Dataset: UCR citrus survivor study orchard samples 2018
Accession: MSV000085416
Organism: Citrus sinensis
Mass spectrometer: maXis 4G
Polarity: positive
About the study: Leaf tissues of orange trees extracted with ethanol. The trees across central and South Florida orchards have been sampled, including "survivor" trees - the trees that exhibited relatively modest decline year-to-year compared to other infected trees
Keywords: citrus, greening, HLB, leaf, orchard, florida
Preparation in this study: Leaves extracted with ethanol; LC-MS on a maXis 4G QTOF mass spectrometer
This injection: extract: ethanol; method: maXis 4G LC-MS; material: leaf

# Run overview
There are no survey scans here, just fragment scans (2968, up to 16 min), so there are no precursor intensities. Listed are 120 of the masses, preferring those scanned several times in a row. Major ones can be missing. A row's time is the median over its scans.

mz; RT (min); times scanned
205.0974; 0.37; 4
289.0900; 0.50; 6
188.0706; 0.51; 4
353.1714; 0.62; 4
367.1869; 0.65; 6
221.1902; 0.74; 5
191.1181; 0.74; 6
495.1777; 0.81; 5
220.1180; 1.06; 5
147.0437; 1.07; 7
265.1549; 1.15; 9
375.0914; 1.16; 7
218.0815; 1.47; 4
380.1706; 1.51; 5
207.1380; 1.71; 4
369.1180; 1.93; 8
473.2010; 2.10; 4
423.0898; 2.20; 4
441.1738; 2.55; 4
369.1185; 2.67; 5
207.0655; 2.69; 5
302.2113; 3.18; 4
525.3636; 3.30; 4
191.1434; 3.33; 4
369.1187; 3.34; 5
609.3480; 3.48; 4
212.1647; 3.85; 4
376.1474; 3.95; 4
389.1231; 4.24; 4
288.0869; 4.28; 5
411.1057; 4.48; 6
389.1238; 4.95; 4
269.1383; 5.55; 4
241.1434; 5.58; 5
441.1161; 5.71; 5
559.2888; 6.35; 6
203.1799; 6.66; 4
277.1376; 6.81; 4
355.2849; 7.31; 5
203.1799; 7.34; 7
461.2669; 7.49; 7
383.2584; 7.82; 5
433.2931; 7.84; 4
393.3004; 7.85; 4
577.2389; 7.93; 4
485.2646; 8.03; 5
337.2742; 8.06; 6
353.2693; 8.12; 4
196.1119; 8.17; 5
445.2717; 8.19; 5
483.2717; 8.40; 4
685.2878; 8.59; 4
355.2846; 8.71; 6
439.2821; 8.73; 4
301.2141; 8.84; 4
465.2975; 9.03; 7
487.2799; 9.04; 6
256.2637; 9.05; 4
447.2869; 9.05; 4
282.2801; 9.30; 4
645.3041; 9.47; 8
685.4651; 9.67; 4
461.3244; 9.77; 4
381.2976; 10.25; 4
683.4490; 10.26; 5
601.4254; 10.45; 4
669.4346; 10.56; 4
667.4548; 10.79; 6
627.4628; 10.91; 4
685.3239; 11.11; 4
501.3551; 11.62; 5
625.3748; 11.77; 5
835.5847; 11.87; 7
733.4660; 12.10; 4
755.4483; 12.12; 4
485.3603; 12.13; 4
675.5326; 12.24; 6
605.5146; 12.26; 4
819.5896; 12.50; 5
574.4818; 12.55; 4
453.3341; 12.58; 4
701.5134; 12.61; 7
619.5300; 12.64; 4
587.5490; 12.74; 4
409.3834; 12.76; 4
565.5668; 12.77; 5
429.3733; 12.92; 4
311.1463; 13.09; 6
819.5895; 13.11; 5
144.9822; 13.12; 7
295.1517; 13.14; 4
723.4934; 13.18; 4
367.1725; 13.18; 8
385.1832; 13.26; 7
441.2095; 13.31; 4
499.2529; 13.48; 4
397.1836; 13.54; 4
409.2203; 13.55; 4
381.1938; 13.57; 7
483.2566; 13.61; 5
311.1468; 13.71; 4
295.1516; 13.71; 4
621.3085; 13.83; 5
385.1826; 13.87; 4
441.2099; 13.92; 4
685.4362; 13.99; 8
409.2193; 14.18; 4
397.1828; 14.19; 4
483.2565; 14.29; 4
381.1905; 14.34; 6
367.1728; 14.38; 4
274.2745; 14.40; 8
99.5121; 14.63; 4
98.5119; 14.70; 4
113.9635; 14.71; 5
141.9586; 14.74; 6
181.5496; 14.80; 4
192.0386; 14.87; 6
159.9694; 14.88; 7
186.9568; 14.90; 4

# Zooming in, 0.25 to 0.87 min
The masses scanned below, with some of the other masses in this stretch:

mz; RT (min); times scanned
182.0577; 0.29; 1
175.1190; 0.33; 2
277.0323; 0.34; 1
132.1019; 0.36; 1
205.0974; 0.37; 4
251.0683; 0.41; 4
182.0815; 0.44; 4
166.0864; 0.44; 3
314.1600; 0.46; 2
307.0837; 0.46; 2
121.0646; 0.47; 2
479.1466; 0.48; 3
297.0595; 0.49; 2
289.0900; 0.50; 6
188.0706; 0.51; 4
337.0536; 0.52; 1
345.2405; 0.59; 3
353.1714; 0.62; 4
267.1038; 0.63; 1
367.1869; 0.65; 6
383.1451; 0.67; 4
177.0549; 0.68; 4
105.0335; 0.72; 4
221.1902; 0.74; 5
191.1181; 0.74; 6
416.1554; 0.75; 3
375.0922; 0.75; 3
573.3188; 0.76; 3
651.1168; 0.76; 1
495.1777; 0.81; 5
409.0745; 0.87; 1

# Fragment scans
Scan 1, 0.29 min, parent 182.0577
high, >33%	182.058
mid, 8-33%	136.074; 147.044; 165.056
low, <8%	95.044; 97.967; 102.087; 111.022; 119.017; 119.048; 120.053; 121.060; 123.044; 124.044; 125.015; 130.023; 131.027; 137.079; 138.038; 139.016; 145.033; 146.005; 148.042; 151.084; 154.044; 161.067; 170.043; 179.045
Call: Tentative composition C5H13NO4P+.
Peak assignments: 111.022: C2H8O3P+ loss of C3H5NO; 139.016: C3H8O4P+ loss of C2H5N; 182.058: precursor

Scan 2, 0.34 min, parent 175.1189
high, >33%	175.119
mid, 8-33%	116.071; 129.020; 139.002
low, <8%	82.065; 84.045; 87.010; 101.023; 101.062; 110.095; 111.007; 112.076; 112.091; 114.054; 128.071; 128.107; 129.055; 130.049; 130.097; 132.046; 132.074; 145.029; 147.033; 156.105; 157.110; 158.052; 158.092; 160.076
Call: Tentative composition C6H15N4O2+.

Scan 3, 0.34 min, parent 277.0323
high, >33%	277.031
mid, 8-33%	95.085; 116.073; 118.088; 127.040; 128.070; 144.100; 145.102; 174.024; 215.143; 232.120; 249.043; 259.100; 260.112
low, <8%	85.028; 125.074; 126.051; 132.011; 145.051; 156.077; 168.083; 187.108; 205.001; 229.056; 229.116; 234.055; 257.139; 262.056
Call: Tentative composition C6H14O10P+.

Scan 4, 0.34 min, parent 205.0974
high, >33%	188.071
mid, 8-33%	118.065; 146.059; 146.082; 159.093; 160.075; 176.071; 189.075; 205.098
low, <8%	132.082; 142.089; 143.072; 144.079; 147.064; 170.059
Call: Ion C11H13N2O2+, likely [M+H]+ of C11H12N2O2; structure open. This scan alone may not settle the call.
Candidates for C11H12N2O2 [M+H]+, with the chance of each: Tryptophan, NC(Cc1c[nH]c2ccccc12)C(=O)O 0.32; 2-(1H-indol-3-ylmethylamino)acetic acid, O=C(O)CNCc1c[nH]c2ccccc12 0.25; none of these 0.43
Peak assignments: 118.065: C8H8N+ loss of C3H5NO2; 132.082: C9H10N+ loss of C2H3NO2; 160.075: C10H10NO+ loss of CH3NO; 176.071: C10H10NO2+ loss of CH3N; 188.071: C11H10NO2+ loss of NH3; 205.098: precursor

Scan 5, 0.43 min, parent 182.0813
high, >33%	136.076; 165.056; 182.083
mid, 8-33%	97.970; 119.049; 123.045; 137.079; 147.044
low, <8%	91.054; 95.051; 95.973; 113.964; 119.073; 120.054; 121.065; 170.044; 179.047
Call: Likely Tyrosine, NC(Cc1ccc(O)cc1)C(=O)O (C9H11NO3, [M+H]+). Likely class: Carboxylic acids and derivatives. This scan alone may not settle the call.
Candidates for C9H11NO3 [M+H]+, with the chance of each: Tyrosine, NC(Cc1ccc(O)cc1)C(=O)O 0.86; none of these 0.14
Peak assignments: 91.054: C7H7+ benzyl/tropylium; 119.049: C8H7O+ loss of CH5NO2; 121.065: C8H9O+ loss of CH3NO2; 136.076: C8H10NO+ tyrosine immonium; 147.044: C9H7O2+ loss of H2O + NH3; 182.083: precursor

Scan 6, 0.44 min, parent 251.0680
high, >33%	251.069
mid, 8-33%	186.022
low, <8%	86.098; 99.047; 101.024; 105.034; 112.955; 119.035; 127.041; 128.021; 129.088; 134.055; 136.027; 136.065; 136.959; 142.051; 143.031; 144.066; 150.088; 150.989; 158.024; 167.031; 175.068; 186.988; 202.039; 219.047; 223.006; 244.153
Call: By mass alone: 142.051 C6H8NO3+, 101.024 C4H5O3+.

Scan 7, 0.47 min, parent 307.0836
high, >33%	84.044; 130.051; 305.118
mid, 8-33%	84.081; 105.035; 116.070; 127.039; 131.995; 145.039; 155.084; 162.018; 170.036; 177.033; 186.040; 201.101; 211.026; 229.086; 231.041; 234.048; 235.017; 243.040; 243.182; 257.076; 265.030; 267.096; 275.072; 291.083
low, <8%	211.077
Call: By mass alone: 127.039 C6H7O3+, 116.070 C5H10NO2+, 84.081 C5H10N+, 84.044 C4H6NO+. Often a marker: 84.044 (glutamate or glutamine fragment); isomers are possible.

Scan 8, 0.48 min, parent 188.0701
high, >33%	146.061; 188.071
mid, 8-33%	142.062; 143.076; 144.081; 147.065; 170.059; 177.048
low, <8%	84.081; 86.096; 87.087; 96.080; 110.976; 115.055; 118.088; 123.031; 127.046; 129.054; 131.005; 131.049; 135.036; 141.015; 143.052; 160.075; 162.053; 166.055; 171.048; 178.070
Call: Composition C11H10NO2+; not identified further.

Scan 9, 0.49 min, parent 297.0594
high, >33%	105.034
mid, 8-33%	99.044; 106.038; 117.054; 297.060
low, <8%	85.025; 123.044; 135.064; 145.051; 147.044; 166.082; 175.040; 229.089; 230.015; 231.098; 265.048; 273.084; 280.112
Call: Ion C17H13O3S+, likely [M+H]+ of C17H12O3S; structure open. This scan alone may not settle the call.
Peak assignments: 99.044: C5H7O2+ loss of C12H6OS; 105.034: C7H5O+ loss of C10H8O2S; 123.044: C7H7O2+ loss of C10H6OS; 147.044: C9H7O2+ loss of C8H6OS; 297.060: precursor

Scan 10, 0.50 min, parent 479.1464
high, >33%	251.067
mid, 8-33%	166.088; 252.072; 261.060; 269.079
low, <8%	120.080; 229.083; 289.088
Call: Composition C28H24NaO6+; not identified further. This scan alone may not settle the call.
Peak assignments: 229.083: C12H14NaO3+; 251.067: C14H12NaO3+; 269.079: C14H14NaO4+

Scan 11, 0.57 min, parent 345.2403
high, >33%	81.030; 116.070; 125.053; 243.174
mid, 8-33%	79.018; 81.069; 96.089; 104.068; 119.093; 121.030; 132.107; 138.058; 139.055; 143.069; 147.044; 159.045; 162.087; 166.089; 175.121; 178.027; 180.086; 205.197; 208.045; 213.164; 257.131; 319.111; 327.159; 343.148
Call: Tentative composition C20H34NaO3+. This scan alone may not settle the call. Much of the strong signal is not assigned to this ion.

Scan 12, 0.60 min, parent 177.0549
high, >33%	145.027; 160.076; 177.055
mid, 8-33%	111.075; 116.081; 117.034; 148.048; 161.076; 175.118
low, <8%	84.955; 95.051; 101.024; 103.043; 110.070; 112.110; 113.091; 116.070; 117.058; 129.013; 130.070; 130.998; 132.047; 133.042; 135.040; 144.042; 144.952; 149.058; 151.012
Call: Tentative composition C10H9O3+.

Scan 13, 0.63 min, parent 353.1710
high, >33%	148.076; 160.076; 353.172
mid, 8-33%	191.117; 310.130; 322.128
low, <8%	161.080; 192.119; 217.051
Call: [M+H]+ of C17H24N2O6; a weak lead is CNCCc1c[nH]c2ccc(OC3OC(CO)C(O)C(O)C3O)cc12 or something close to it. Likely class: Organooxygen compounds.
Peak assignments: 148.076: C9H10NO+; 160.076: C10H10NO+ loss of C7H15NO5; 191.117: C11H15N2O+ loss of C6H10O5; 310.130: C15H20NO6+ loss of C2H5N; 322.128: C16H20NO6+ loss of CH5N; 353.172: precursor

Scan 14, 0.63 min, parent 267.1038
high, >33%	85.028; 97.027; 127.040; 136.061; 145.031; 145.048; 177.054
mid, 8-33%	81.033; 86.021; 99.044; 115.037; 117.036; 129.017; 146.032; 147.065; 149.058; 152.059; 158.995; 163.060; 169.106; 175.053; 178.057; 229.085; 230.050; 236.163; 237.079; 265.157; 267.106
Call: By mass alone: 85.028 C4H5O2+.

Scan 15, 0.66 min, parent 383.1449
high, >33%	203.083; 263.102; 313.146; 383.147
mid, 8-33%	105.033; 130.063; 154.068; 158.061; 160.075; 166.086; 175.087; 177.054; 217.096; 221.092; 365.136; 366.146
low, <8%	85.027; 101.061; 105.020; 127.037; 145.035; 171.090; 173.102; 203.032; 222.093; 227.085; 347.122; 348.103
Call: Ion C17H23N2O8+, likely [M+H]+ of C17H22N2O8; structure open. This scan alone may not settle the call.
Peak assignments: 105.033: C7H5O+; 158.061: C10H8NO+; 160.075: C10H10NO+; 166.086: C9H12NO2+; 175.087: C10H11N2O+; 217.096: C12H13N2O2+ loss of C5H10O6; 221.092: C11H13N2O3+ loss of C6H10O5; 263.102: C13H15N2O4+ loss of C4H8O4; 365.136: C17H21N2O7+ loss of H2O; 383.147: precursor

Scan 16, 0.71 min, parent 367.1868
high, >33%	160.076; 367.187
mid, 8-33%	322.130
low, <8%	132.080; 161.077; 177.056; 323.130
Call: [M+H]+ of C18H26N2O6; a weak lead is CN(C)CCc1c[nH]c2ccc(OC3OC(CO)C(O)C(O)C3O)cc12 or something close to it.
Peak assignments: 132.080: C9H10N+; 160.076: C10H10NO+; 322.130: C16H20NO6+ loss of C2H7N; 367.187: precursor

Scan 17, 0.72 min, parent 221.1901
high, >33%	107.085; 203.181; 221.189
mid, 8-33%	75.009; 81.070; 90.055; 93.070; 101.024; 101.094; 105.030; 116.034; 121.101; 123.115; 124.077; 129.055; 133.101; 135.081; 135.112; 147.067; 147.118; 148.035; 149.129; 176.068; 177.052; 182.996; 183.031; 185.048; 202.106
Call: Composition C15H25O+; not identified further.

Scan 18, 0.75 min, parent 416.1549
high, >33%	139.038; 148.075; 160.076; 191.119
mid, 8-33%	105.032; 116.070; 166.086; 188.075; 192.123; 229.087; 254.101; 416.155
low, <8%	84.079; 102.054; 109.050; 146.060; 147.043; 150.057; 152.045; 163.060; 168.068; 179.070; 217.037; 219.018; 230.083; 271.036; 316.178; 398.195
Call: Tentative composition C18H26NO10+. This scan alone may not settle the call.
Peak assignments: 109.050: C3H9O4+; 116.070: C5H10NO2+; 139.038: C7H7O3+; 146.060: C9H8NO+; 147.043: C9H7O2+; 160.076: C10H10NO+; 163.060: C6H11O5+; 166.086: C9H12NO2+; 179.070: C10H11O3+; 416.155: precursor

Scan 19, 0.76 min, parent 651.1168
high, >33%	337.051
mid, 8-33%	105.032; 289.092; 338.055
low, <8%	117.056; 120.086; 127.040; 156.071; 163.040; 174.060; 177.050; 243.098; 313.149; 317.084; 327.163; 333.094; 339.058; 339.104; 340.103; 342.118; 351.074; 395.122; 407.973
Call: Tentative composition C26H28NaO18+. This scan alone may not settle the call.
Peak assignments: 127.040: C6H7O3+; 163.040: C9H7O3+; 243.098: C13H16NaO3+; 289.092: C12H17O8+; 317.084: C11H18NaO9+; 333.094: C15H18NaO7+; 339.104: C14H20NaO8+

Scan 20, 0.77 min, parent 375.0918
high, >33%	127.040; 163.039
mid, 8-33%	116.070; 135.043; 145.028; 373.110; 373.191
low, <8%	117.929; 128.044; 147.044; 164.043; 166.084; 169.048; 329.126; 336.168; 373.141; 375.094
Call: Tentative composition C15H19O11+. This scan alone may not settle the call.
Peak assignments: 127.040: C6H7O3+; 145.028: C9H5O2+; 147.044: C9H7O2+; 163.039: C9H7O3+; 375.094: precursor

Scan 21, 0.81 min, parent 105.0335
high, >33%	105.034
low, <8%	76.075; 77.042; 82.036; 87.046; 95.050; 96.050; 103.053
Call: Tentative composition C7H5O+.

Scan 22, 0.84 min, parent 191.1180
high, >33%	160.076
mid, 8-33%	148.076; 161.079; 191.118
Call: Likely N-Methylserotonin, CNCCc1c[nH]c2ccc(O)cc12 (C11H14N2O, [M+H]+). Likely class: Indoles and derivatives.
Candidates for C11H14N2O [M+H]+, with the chance of each: N-Methylserotonin, CNCCc1c[nH]c2ccc(O)cc12 0.78; none of these 0.22
Peak assignments: 148.076: C9H10NO+ loss of C2H5N; 160.076: C10H10NO+ loss of CH5N; 191.118: precursor

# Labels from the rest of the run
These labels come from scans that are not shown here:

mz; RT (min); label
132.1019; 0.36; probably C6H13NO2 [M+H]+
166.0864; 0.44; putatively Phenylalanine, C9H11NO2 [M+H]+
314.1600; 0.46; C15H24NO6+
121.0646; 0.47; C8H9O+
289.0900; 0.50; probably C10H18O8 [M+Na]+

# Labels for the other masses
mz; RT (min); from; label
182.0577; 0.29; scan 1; tentatively C5H13NO4P+
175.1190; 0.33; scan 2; tentatively C6H15N4O2+
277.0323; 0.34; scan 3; tentatively C6H14O10P+
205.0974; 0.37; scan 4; probably C11H12N2O2 [M+H]+
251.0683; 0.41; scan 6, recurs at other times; unknown (perhaps background, or a peak's tail)
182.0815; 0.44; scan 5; likely Tyrosine, C9H11NO3 [M+H]+
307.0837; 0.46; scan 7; unknown
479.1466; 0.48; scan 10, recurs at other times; probably C28H24NaO6+ (perhaps background, or a peak's tail)
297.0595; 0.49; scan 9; probably C17H12O3S [M+H]+
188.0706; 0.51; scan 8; probably C11H10NO2+
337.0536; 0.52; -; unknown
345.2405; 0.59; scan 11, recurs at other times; tentatively C20H34NaO3+ (the spectrum may be mixed) (perhaps background, or a peak's tail)
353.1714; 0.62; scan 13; tentatively CNCCc1c[nH]c2ccc(OC3OC(CO)C(O)C(O)C3O)cc12 or an isomer, C17H24N2O6 [M+H]+
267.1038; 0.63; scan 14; unknown
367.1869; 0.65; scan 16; tentatively CN(C)CCc1c[nH]c2ccc(OC3OC(CO)C(O)C(O)C3O)cc12 or an isomer, C18H26N2O6 [M+H]+
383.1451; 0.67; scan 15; probably C17H22N2O8 [M+H]+
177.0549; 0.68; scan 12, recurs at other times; tentatively C10H9O3+ (perhaps background, or a peak's tail)
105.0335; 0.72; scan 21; tentatively C7H5O+
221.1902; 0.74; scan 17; probably C15H25O+
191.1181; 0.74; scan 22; likely N-Methylserotonin, C11H14N2O [M+H]+
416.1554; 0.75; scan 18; tentatively C18H26NO10+
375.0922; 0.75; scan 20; tentatively C15H19O11+
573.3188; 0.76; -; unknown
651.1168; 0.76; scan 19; tentatively C26H28NaO18+
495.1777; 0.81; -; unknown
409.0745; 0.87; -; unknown